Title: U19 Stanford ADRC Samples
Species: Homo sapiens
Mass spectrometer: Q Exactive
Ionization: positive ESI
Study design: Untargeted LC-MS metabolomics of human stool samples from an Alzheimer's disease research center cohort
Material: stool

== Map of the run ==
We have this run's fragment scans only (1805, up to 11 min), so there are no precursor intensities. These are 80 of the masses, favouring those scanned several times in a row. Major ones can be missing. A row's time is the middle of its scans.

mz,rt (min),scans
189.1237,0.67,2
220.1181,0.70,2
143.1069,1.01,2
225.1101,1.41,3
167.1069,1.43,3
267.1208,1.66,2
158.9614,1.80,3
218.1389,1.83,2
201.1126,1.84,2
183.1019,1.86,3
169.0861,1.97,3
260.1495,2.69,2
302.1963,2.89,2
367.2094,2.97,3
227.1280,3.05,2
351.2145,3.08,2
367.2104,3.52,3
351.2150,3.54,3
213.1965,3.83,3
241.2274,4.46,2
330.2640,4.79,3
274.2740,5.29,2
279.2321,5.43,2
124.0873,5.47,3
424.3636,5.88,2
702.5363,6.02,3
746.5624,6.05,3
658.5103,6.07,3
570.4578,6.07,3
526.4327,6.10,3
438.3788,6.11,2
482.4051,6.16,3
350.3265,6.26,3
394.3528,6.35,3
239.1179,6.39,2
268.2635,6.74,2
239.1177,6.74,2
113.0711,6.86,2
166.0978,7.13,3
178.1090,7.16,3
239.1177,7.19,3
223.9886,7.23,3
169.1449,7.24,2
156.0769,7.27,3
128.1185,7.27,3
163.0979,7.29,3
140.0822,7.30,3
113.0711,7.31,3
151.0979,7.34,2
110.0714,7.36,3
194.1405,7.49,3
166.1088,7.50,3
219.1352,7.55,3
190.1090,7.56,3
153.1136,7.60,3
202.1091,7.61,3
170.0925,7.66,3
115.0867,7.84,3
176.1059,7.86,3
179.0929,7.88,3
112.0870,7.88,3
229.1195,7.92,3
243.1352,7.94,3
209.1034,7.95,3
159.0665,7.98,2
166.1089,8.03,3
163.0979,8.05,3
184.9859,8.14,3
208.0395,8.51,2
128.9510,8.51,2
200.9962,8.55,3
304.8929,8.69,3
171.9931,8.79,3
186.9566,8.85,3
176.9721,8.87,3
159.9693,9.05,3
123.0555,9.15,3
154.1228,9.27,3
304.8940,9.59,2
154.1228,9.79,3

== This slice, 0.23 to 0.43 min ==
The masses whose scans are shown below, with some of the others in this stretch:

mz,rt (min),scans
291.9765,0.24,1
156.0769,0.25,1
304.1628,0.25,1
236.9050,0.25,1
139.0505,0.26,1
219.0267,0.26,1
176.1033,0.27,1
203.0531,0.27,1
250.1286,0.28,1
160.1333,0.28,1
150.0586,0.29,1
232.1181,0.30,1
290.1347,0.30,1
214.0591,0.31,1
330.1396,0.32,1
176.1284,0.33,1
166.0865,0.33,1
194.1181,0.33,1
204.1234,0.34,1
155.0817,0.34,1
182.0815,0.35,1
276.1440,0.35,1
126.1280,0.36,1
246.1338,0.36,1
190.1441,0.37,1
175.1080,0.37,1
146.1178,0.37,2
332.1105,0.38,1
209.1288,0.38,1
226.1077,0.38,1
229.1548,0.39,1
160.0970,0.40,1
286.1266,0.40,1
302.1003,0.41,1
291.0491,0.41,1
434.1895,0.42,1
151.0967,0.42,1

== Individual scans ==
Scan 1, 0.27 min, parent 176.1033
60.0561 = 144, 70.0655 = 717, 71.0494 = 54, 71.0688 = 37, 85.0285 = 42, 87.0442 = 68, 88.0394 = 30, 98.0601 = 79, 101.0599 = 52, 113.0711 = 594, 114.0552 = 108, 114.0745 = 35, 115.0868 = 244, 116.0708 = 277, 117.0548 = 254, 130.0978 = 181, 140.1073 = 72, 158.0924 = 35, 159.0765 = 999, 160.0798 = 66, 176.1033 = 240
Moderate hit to Citrulline, NC(=O)NCCCC(N)C(=O)O; C6H13N3O3 as [M+H]+. The formula is firmer than the structure.
Annotated peaks: m/z 70.0655 C4H8N+ | m/z 113.0711 C5H9N2O+ | m/z 114.0552 C5H8NO2+ | m/z 115.0868 C5H11N2O+ | m/z 116.0708 C5H10NO2+ | m/z 130.0978 C5H12N3O+ | m/z 159.0765 C6H11N2O3+ | m/z 176.1033 C6H14N3O3+ (precursor)

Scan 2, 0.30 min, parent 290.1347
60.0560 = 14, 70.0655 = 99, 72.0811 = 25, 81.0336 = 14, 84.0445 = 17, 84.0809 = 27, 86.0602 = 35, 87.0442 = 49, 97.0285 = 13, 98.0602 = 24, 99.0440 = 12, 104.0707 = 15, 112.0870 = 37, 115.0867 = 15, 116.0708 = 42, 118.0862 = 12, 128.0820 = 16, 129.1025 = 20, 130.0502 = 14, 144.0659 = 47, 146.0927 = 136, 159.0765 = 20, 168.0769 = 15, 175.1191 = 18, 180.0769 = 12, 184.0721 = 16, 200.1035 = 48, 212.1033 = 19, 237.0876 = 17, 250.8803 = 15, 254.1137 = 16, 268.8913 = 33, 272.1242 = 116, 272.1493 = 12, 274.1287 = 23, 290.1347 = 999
Best ion formula, uncertain: C11H20N3O6+. (p = 0.77).
Annotated peaks: m/z 70.0655 C4H8N+ | m/z 72.0811 C4H10N+ | m/z 81.0336 C5H5O+ | m/z 84.0445 C4H6NO+ | m/z 84.0809 C5H10N+ | m/z 86.0602 C4H8NO+ | m/z 87.0442 C4H7O2+ | m/z 97.0285 C5H5O2+ | m/z 98.0602 C5H8NO+ | m/z 99.0440 C5H7O2+ | m/z 104.0707 C4H10NO2+ | m/z 112.0870 C5H10N3+ | m/z 115.0867 C5H11N2O+ | m/z 116.0708 C5H10NO2+ | m/z 118.0862 C5H12NO2+ | m/z 128.0820 C5H10N3O+ | m/z 129.1025 C6H13N2O+ | m/z 130.0502 C5H8NO3+ | m/z 144.0659 C6H10NO3+ | m/z 146.0927 C5H12N3O2+ | m/z 159.0765 C6H11N2O3+ | m/z 168.0769 C7H10N3O2+ | m/z 180.0769 C8H10N3O2+ | m/z 200.1035 C8H14N3O3+ | m/z 212.1033 C9H14N3O3+ | m/z 237.0876 C11H13N2O4+ | m/z 254.1137 C11H16N3O4+ | m/z 272.1242 C11H18N3O5+ | m/z 290.1347 C11H20N3O6+ (precursor)

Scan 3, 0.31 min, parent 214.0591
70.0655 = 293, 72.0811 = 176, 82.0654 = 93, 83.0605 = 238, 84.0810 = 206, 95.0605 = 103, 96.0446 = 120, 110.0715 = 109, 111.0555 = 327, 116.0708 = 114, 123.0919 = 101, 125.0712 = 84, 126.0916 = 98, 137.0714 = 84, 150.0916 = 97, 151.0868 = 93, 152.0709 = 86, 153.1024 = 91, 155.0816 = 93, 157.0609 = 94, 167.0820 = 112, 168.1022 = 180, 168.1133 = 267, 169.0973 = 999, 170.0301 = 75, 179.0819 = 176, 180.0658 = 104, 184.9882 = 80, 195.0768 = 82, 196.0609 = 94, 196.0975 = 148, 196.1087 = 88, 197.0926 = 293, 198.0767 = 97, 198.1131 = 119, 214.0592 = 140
Appears at about the same time as scan 1, and together they fit one molecule, C6H13N3O3, as [M+H]+ there and [M+K]+ here. So this ion is probably C6H13KN3O3+.

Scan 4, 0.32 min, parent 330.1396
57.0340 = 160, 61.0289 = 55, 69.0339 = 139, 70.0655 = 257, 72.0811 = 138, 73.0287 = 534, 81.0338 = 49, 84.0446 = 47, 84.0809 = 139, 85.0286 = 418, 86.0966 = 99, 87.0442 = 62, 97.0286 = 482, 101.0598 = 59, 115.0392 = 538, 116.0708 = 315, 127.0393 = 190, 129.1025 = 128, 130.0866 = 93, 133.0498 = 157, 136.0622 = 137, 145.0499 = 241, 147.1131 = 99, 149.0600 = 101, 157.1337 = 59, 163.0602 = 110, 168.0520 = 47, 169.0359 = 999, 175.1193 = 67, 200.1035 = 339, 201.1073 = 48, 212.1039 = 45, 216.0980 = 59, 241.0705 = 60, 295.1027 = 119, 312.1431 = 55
The ion is C11H24NO10+. (p = 0.99).
Annotated peaks: m/z 57.0340 C3H5O+ | m/z 61.0289 C2H5O2+ | m/z 69.0339 C4H5O+ | m/z 73.0287 C3H5O2+ | m/z 81.0338 C5H5O+ | m/z 85.0286 C4H5O2+ | m/z 87.0442 C4H7O2+ | m/z 97.0286 C5H5O2+ | m/z 101.0598 C5H9O2+ | m/z 115.0392 C5H7O3+ | m/z 127.0393 C6H7O3+ | m/z 133.0498 C5H9O4+ | m/z 145.0499 C6H9O4+ | m/z 149.0600 C9H9O2+ | m/z 163.0602 C6H11O5+ | m/z 241.0705 C11H13O6+ | m/z 295.1027 C11H19O9+

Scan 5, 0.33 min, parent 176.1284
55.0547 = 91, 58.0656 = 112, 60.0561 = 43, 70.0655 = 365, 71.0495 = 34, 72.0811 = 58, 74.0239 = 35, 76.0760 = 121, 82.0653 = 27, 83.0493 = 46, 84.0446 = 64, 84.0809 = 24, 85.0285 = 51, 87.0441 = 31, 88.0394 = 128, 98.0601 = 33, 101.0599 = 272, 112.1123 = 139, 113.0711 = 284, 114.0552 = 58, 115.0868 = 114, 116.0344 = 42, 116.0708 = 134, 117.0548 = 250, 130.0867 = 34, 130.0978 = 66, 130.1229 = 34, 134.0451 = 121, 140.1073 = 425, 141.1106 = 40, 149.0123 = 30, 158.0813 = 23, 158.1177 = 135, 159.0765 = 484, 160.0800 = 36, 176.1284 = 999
Ion C8H18NO3+, likely [M+H]+ of C8H17NO3; structure open. (p = 0.98).
Annotated peaks: m/z 55.0547 C4H7+ | m/z 58.0656 C3H8N+ | m/z 70.0655 C4H8N+ | m/z 71.0495 C4H7O+ | m/z 72.0811 C4H10N+ | m/z 74.0239 C2H4NO2+ | m/z 76.0760 C3H10NO+ | m/z 82.0653 C5H8N+ | m/z 83.0493 C5H7O+ | m/z 84.0446 C4H6NO+ | m/z 84.0809 C5H10N+ | m/z 85.0285 C4H5O2+ | m/z 87.0441 C4H7O2+ | m/z 88.0394 C3H6NO2+ | m/z 98.0601 C5H8NO+ | m/z 101.0599 C5H9O2+ | m/z 112.1123 C7H14N+ | m/z 114.0552 C5H8NO2+ | m/z 116.0708 C5H10NO2+ | m/z 117.0548 C5H9O3+ | m/z 130.0867 C6H12NO2+ | m/z 130.1229 C7H16NO+ | m/z 140.1073 C8H14NO+ | m/z 158.1177 C8H16NO2+ | m/z 176.1284 C8H18NO3+ (precursor)
Possible structures for C8H17NO3 [M+H]+ (probability): 5-(2-hydroxypropylamino)pentanoic acid, CC(O)CNCCCCC(=O)O, p=24% | 5-(3-hydroxypropylamino)pentanoic acid, O=C(O)CCCCNCCCO, p=4% | not listed, p=72%

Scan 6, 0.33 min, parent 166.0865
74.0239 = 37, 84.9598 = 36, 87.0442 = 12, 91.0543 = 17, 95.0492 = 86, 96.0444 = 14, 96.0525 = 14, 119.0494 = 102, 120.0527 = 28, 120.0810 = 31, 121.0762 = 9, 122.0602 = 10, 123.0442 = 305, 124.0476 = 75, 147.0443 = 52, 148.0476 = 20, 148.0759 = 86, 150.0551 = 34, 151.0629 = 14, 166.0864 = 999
Ion C9H12NO2+, likely [M+H]+ of C9H11NO2; structure open. (p = 0.81).
Annotated peaks: m/z 74.0239 C2H4NO2+ | m/z 91.0543 C7H7+ | m/z 95.0492 C6H7O+ | m/z 96.0444 C5H6NO+ | m/z 119.0494 C8H7O+ | m/z 120.0810 C8H10N+ | m/z 123.0442 C7H7O2+ | m/z 148.0759 C9H10NO+ | m/z 150.0551 C8H8NO2+ | m/z 166.0864 C9H12NO2+ (precursor)

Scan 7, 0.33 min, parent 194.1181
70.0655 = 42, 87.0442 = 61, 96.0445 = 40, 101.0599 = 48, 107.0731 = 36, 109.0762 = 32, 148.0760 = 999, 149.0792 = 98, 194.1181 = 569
Ion C11H16NO2+, likely [M+H]+ of C11H15NO2; structure open. (p = 0.85).
Annotated peaks: m/z 70.0655 C4H8N+ | m/z 87.0442 C4H7O2+ | m/z 101.0599 C5H9O2+ | m/z 148.0760 C9H10NO+ | m/z 194.1181 C11H16NO2+ (precursor)
Possible structures for C11H15NO2 [M+H]+ (probability): Ethyl 2-(ethylamino)benzoate, CCNc1ccccc1C(=O)OCC, p=16% | not listed, p=84%

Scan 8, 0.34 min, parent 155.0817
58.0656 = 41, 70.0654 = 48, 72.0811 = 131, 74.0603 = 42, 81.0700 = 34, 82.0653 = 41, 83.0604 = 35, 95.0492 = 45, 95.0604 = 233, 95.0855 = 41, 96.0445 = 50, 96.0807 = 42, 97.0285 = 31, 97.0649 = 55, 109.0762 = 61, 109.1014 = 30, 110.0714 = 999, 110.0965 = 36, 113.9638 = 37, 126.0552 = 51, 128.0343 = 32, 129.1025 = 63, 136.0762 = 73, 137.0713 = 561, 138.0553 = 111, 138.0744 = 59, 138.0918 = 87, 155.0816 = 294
Ion C7H11N2O2+, likely [M+H]+ of C7H10N2O2; structure open. (p = 0.92).
Annotated peaks: m/z 58.0656 C3H8N+ | m/z 70.0654 C4H8N+ | m/z 72.0811 C4H10N+ | m/z 74.0603 C3H8NO+ | m/z 82.0653 C5H8N+ | m/z 95.0492 C6H7O+ | m/z 95.0604 C5H7N2+ | m/z 96.0445 C5H6NO+ | m/z 96.0807 C6H10N+ | m/z 97.0649 C6H9O+ | m/z 109.0762 C6H9N2+ | m/z 126.0552 C6H8NO2+ | m/z 137.0713 C7H9N2O+ | m/z 138.0553 C7H8NO2+ | m/z 155.0816 C7H11N2O2+ (precursor)

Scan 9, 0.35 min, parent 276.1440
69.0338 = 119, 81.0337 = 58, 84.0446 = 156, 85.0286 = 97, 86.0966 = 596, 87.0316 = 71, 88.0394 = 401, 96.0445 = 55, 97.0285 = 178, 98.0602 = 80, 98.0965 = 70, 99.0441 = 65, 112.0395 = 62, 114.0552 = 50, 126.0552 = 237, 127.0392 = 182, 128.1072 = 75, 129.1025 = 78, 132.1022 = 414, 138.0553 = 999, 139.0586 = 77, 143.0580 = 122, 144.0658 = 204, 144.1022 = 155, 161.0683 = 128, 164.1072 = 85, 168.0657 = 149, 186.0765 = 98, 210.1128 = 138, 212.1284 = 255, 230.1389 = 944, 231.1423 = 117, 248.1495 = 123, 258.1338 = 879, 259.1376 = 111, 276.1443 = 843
The ion is C12H22NO6+. (p = 1.00). Class: Carboxylic acids and derivatives.
Annotated peaks: m/z 69.0338 C4H5O+ | m/z 81.0337 C5H5O+ | m/z 84.0446 C4H6NO+ | m/z 85.0286 C4H5O2+ | m/z 86.0966 C5H12N+ | m/z 88.0394 C3H6NO2+ | m/z 96.0445 C5H6NO+ | m/z 97.0285 C5H5O2+ | m/z 98.0602 C5H8NO+ | m/z 98.0965 C6H12N+ | m/z 99.0441 C5H7O2+ | m/z 112.0395 C5H6NO2+ | m/z 114.0552 C5H8NO2+ | m/z 126.0552 C6H8NO2+ | m/z 127.0392 C6H7O3+ | m/z 128.1072 C7H14NO+ | m/z 132.1022 C6H14NO2+ | m/z 138.0553 C7H8NO2+ | m/z 144.0658 C6H10NO3+ | m/z 144.1022 C7H14NO2+ | m/z 164.1072 C10H14NO+ | m/z 186.0765 C8H12NO4+ | m/z 210.1128 C11H16NO3+ | m/z 212.1284 C11H18NO3+ | m/z 230.1389 C11H20NO4+ | m/z 248.1495 C11H22NO5+ | m/z 258.1338 C12H20NO5+ | m/z 276.1443 C12H22NO6+ (precursor)
Possible structures for C12H23NO7 [M+H-H2O]+ (probability): CC(C)CC(NC(C=O)C(O)C(O)C(O)CO)C(=O)O, p=25% | CC(C)CC(NCC(=O)C(O)C(O)C(O)CO)C(=O)O, p=6% | not listed, p=69%

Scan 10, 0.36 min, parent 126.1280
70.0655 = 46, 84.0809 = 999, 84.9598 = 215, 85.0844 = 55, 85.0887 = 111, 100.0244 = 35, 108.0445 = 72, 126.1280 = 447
The ion is C8H16N+. (p = 0.96).
Annotated peaks: m/z 70.0655 C4H8N+ | m/z 84.0809 C5H10N+ | m/z 126.1280 C8H16N+ (precursor)
Possible structures (probability): dimethyl-bis(prop-2-enyl)azanium, C=CC[N+](C)(C)CC=C as [M]+, p=22% | 1-methyl-1-prop-2-enylpyrrolidin-1-ium, C=CC[N+]1(C)CCCC1 as [M]+, p=9% | 1-prop-2-enylpiperidine, C=CCN1CCCCC1 as [M+H]+, p=4% | not listed, p=65%

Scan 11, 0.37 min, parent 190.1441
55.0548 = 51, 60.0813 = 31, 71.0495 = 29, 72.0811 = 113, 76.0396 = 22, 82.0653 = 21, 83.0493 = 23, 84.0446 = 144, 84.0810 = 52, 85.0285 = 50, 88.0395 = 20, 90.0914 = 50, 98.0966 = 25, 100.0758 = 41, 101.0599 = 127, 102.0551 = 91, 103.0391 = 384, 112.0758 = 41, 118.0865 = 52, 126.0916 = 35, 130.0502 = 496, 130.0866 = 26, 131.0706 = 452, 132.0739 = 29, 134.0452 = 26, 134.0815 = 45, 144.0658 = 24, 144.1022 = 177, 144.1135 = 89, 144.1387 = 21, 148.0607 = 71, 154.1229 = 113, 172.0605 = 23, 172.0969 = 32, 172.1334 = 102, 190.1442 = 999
The ion is C9H20NO3+. (p = 0.97).
Annotated peaks: m/z 55.0548 C4H7+ | m/z 60.0813 C3H10N+ | m/z 71.0495 C4H7O+ | m/z 72.0811 C4H10N+ | m/z 76.0396 C2H6NO2+ | m/z 82.0653 C5H8N+ | m/z 83.0493 C5H7O+ | m/z 84.0446 C4H6NO+ | m/z 84.0810 C5H10N+ | m/z 85.0285 C4H5O2+ | m/z 88.0395 C3H6NO2+ | m/z 90.0914 C4H12NO+ | m/z 98.0966 C6H12N+ | m/z 100.0758 C5H10NO+ | m/z 101.0599 C5H9O2+ | m/z 102.0551 C4H8NO2+ | m/z 103.0391 C4H7O3+ | m/z 112.0758 C6H10NO+ | m/z 118.0865 C5H12NO2+ | m/z 126.0916 C7H12NO+ | m/z 130.0866 C6H12NO2+ | m/z 131.0706 C6H11O3+ | m/z 134.0815 C5H12NO3+ | m/z 144.1022 C7H14NO2+ | m/z 144.1387 C8H18NO+ | m/z 154.1229 C9H16NO+ | m/z 172.1334 C9H18NO2+ | m/z 190.1442 C9H20NO3+ (precursor)
Possible structures for C9H20NO3 [M]+ (probability): [(2R)-4-ethoxy-2-hydroxy-4-oxobutyl]-trimethylazanium, CCOC(=O)CC(O)C[N+](C)(C)C, p=39% | not listed, p=61%

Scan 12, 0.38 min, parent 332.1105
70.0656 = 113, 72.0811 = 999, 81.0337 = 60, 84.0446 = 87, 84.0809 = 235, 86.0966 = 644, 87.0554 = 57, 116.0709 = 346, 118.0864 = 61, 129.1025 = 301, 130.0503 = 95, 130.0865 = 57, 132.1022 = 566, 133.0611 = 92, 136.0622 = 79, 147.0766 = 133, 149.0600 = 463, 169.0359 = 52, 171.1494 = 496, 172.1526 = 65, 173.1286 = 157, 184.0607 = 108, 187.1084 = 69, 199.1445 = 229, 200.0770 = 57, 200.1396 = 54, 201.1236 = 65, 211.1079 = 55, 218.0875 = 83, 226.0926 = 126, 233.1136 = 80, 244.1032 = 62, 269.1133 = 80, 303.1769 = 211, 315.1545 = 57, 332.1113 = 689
Best ion formula, uncertain: C15H19NNaO6+. This ion alone may not settle the call. (p = 0.60).
Annotated peaks: m/z 70.0656 C4H8N+ | m/z 72.0811 C4H10N+ | m/z 81.0337 C5H5O+ | m/z 84.0446 C4H6NO+ | m/z 84.0809 C5H10N+ | m/z 86.0966 C5H12N+ | m/z 116.0709 C5H10NO2+ | m/z 118.0864 C5H12NO2+ | m/z 130.0503 C5H8NO3+ | m/z 130.0865 C6H12NO2+ | m/z 132.1022 C6H14NO2+ | m/z 149.0600 C9H9O2+ | m/z 184.0607 C8H10NO4+ | m/z 332.1113 C15H19NNaO6+ (precursor)

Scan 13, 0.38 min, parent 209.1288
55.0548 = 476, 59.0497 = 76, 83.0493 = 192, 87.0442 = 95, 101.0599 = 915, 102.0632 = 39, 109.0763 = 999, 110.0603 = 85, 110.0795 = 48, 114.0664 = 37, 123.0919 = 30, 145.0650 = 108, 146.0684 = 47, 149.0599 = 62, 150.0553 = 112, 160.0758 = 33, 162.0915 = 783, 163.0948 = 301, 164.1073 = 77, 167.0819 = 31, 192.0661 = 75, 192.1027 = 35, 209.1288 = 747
Best ion formula, uncertain: C11H17N2O2+. (p = 0.84).
Annotated peaks: m/z 55.0548 C4H7+ | m/z 59.0497 C3H7O+ | m/z 83.0493 C5H7O+ | m/z 87.0442 C4H7O2+ | m/z 101.0599 C5H9O2+ | m/z 109.0763 C6H9N2+ | m/z 110.0603 C6H8NO+ | m/z 145.0650 C10H9O+ | m/z 149.0599 C9H9O2+ | m/z 150.0553 C8H8NO2+ | m/z 162.0915 C10H12NO+ | m/z 164.1073 C10H14NO+ | m/z 209.1288 C11H17N2O2+ (precursor)

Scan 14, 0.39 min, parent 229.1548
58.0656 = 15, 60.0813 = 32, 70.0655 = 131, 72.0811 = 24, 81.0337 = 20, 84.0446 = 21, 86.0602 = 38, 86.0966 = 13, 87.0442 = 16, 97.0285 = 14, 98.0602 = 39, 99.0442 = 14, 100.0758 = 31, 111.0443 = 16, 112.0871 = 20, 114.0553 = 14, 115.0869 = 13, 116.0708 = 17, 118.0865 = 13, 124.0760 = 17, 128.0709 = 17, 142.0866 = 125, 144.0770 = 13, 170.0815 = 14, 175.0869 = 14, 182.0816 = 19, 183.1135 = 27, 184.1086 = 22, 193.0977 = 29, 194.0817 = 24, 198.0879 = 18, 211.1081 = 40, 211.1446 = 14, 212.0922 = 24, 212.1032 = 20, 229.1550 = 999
Ion C11H21N2O3+, likely [M+H]+ of C11H20N2O3; structure open. (p = 0.82).
Annotated peaks: m/z 58.0656 C3H8N+ | m/z 60.0813 C3H10N+ | m/z 70.0655 C4H8N+ | m/z 72.0811 C4H10N+ | m/z 81.0337 C5H5O+ | m/z 84.0446 C4H6NO+ | m/z 86.0602 C4H8NO+ | m/z 86.0966 C5H12N+ | m/z 87.0442 C4H7O2+ | m/z 97.0285 C5H5O2+ | m/z 98.0602 C5H8NO+ | m/z 99.0442 C5H7O2+ | m/z 100.0758 C5H10NO+ | m/z 111.0443 C6H7O2+ | m/z 114.0553 C5H8NO2+ | m/z 115.0869 C5H11N2O+ | m/z 116.0708 C5H10NO2+ | m/z 118.0865 C5H12NO2+ | m/z 124.0760 C7H10NO+ | m/z 128.0709 C6H10NO2+ | m/z 142.0866 C7H12NO2+ | m/z 170.0815 C8H12NO3+ | m/z 183.1135 C9H15N2O2+ | m/z 211.1446 C11H19N2O2+ | m/z 229.1550 C11H21N2O3+ (precursor)

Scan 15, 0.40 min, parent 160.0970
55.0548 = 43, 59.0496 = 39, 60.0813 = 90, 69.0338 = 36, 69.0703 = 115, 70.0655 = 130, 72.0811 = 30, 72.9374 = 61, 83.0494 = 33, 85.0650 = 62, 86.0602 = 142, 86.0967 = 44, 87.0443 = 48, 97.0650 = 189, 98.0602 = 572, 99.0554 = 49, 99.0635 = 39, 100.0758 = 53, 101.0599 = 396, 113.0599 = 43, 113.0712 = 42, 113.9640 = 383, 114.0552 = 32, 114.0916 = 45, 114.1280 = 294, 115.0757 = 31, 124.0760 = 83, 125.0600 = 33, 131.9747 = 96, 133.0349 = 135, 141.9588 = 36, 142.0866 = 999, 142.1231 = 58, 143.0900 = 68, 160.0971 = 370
Ion C7H14NO3+, likely [M+H]+ of C7H13NO3; structure open. (p = 0.92).
Annotated peaks: m/z 55.0548 C4H7+ | m/z 60.0813 C3H10N+ | m/z 69.0703 C5H9+ | m/z 70.0655 C4H8N+ | m/z 85.0650 C5H9O+ | m/z 86.0602 C4H8NO+ | m/z 86.0967 C5H12N+ | m/z 87.0443 C4H7O2+ | m/z 97.0650 C6H9O+ | m/z 98.0602 C5H8NO+ | m/z 100.0758 C5H10NO+ | m/z 101.0599 C5H9O2+ | m/z 113.0599 C6H9O2+ | m/z 114.0916 C6H12NO+ | m/z 124.0760 C7H10NO+ | m/z 142.0866 C7H12NO2+ | m/z 160.0971 C7H14NO3+ (precursor)
Possible structures for C7H13NO3 [M+H]+ (probability): 1-(2,3-dihydroxypropyl)pyrrolidin-2-one, O=C1CCCN1CC(O)CO (in silico), p=12% | not listed, p=88%

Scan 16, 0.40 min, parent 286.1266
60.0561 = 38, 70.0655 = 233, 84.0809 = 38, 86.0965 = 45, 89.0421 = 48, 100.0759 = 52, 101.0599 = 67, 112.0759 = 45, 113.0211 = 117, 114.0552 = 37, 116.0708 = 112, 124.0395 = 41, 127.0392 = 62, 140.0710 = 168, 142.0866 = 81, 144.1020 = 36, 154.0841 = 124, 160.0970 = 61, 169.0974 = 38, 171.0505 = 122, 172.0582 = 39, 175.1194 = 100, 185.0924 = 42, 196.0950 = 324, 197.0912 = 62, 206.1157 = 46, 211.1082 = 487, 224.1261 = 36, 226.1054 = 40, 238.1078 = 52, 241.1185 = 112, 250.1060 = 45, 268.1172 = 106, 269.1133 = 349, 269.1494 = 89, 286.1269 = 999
The ion is C11H21NNaO6+. This ion alone may not settle the call. (p = 0.97).
Annotated peaks: m/z 70.0655 C4H8N+ | m/z 84.0809 C5H10N+ | m/z 86.0965 C5H12N+ | m/z 100.0759 C5H10NO+ | m/z 101.0599 C5H9O2+ | m/z 112.0759 C6H10NO+ | m/z 113.0211 C3H6NaO3+ | m/z 114.0552 C5H8NO2+ | m/z 116.0708 C5H10NO2+ | m/z 124.0395 C6H6NO2+ | m/z 127.0392 C6H7O3+ | m/z 140.0710 C7H10NO2+ | m/z 142.0866 C7H12NO2+ | m/z 144.1020 C7H14NO2+ | m/z 154.0841 C6H13NNaO2+ | m/z 160.0970 C7H14NO3+ | m/z 172.0582 C5H11NNaO4+ | m/z 196.0950 C8H15NNaO3+ | m/z 206.1157 C10H17NNaO2+ | m/z 224.1261 C10H19NNaO3+ | m/z 226.1054 C9H17NNaO4+ | m/z 286.1269 C11H21NNaO6+ (precursor)

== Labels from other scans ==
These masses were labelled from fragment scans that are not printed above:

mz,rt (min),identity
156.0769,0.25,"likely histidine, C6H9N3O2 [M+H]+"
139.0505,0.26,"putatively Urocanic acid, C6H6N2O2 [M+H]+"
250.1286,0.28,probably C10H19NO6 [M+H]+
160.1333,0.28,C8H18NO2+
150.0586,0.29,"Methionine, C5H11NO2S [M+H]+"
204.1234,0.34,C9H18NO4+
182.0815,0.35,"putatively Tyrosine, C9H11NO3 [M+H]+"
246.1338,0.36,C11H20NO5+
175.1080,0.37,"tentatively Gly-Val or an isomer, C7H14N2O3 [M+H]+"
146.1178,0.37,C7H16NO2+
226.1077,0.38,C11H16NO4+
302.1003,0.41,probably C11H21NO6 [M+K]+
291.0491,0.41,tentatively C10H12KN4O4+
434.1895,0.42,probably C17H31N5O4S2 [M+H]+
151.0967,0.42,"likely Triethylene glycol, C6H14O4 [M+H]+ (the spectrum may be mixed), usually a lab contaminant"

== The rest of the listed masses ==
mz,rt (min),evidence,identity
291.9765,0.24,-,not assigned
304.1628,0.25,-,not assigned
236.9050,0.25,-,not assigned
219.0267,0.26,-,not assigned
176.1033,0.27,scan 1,"tentatively Citrulline or an isomer, C6H13N3O3 [M+H]+"
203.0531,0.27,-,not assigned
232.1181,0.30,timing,probably [M+H-H2O]+ of the molecule that gives 250.1286 (C10H19NO6)
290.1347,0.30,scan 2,tentatively C11H20N3O6+
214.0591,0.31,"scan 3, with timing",probably [M+K]+ of the molecule that gives 176.1033 (tentatively Citrulline or an isomer)
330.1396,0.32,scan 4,C11H24NO10+
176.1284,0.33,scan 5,probably C8H17NO3 [M+H]+
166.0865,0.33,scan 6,probably C9H11NO2 [M+H]+
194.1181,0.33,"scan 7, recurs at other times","probably C11H15NO2 [M+H]+ (perhaps background, or a peak's tail)"
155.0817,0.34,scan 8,probably C7H10N2O2 [M+H]+
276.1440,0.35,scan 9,C12H22NO6+
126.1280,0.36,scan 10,C8H16N+
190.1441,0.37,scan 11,C9H20NO3+
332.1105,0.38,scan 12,tentatively C15H19NNaO6+
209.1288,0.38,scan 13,tentatively C11H17N2O2+
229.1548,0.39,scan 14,probably C11H20N2O3 [M+H]+
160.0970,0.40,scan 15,probably C7H13NO3 [M+H]+
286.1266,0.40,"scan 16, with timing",probably [M+Na]+ of the molecule that gives 302.1003 (C11H21NO6)

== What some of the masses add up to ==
- At 0.27 min, 2 masses probably come from one molecule, tentatively Citrulline or an isomer (C6H13N3O3): 176.1033 [M+H]+ and 214.0591 [M+K]+.
- At 0.28 min, 2 masses probably come from one molecule, C10H19NO6: 250.1286 [M+H]+ and 232.1181 [M+H-H2O]+.
- At 0.41 min, 2 masses probably come from one molecule, C11H21NO6: 302.1003 [M+K]+ and 286.1266 [M+Na]+.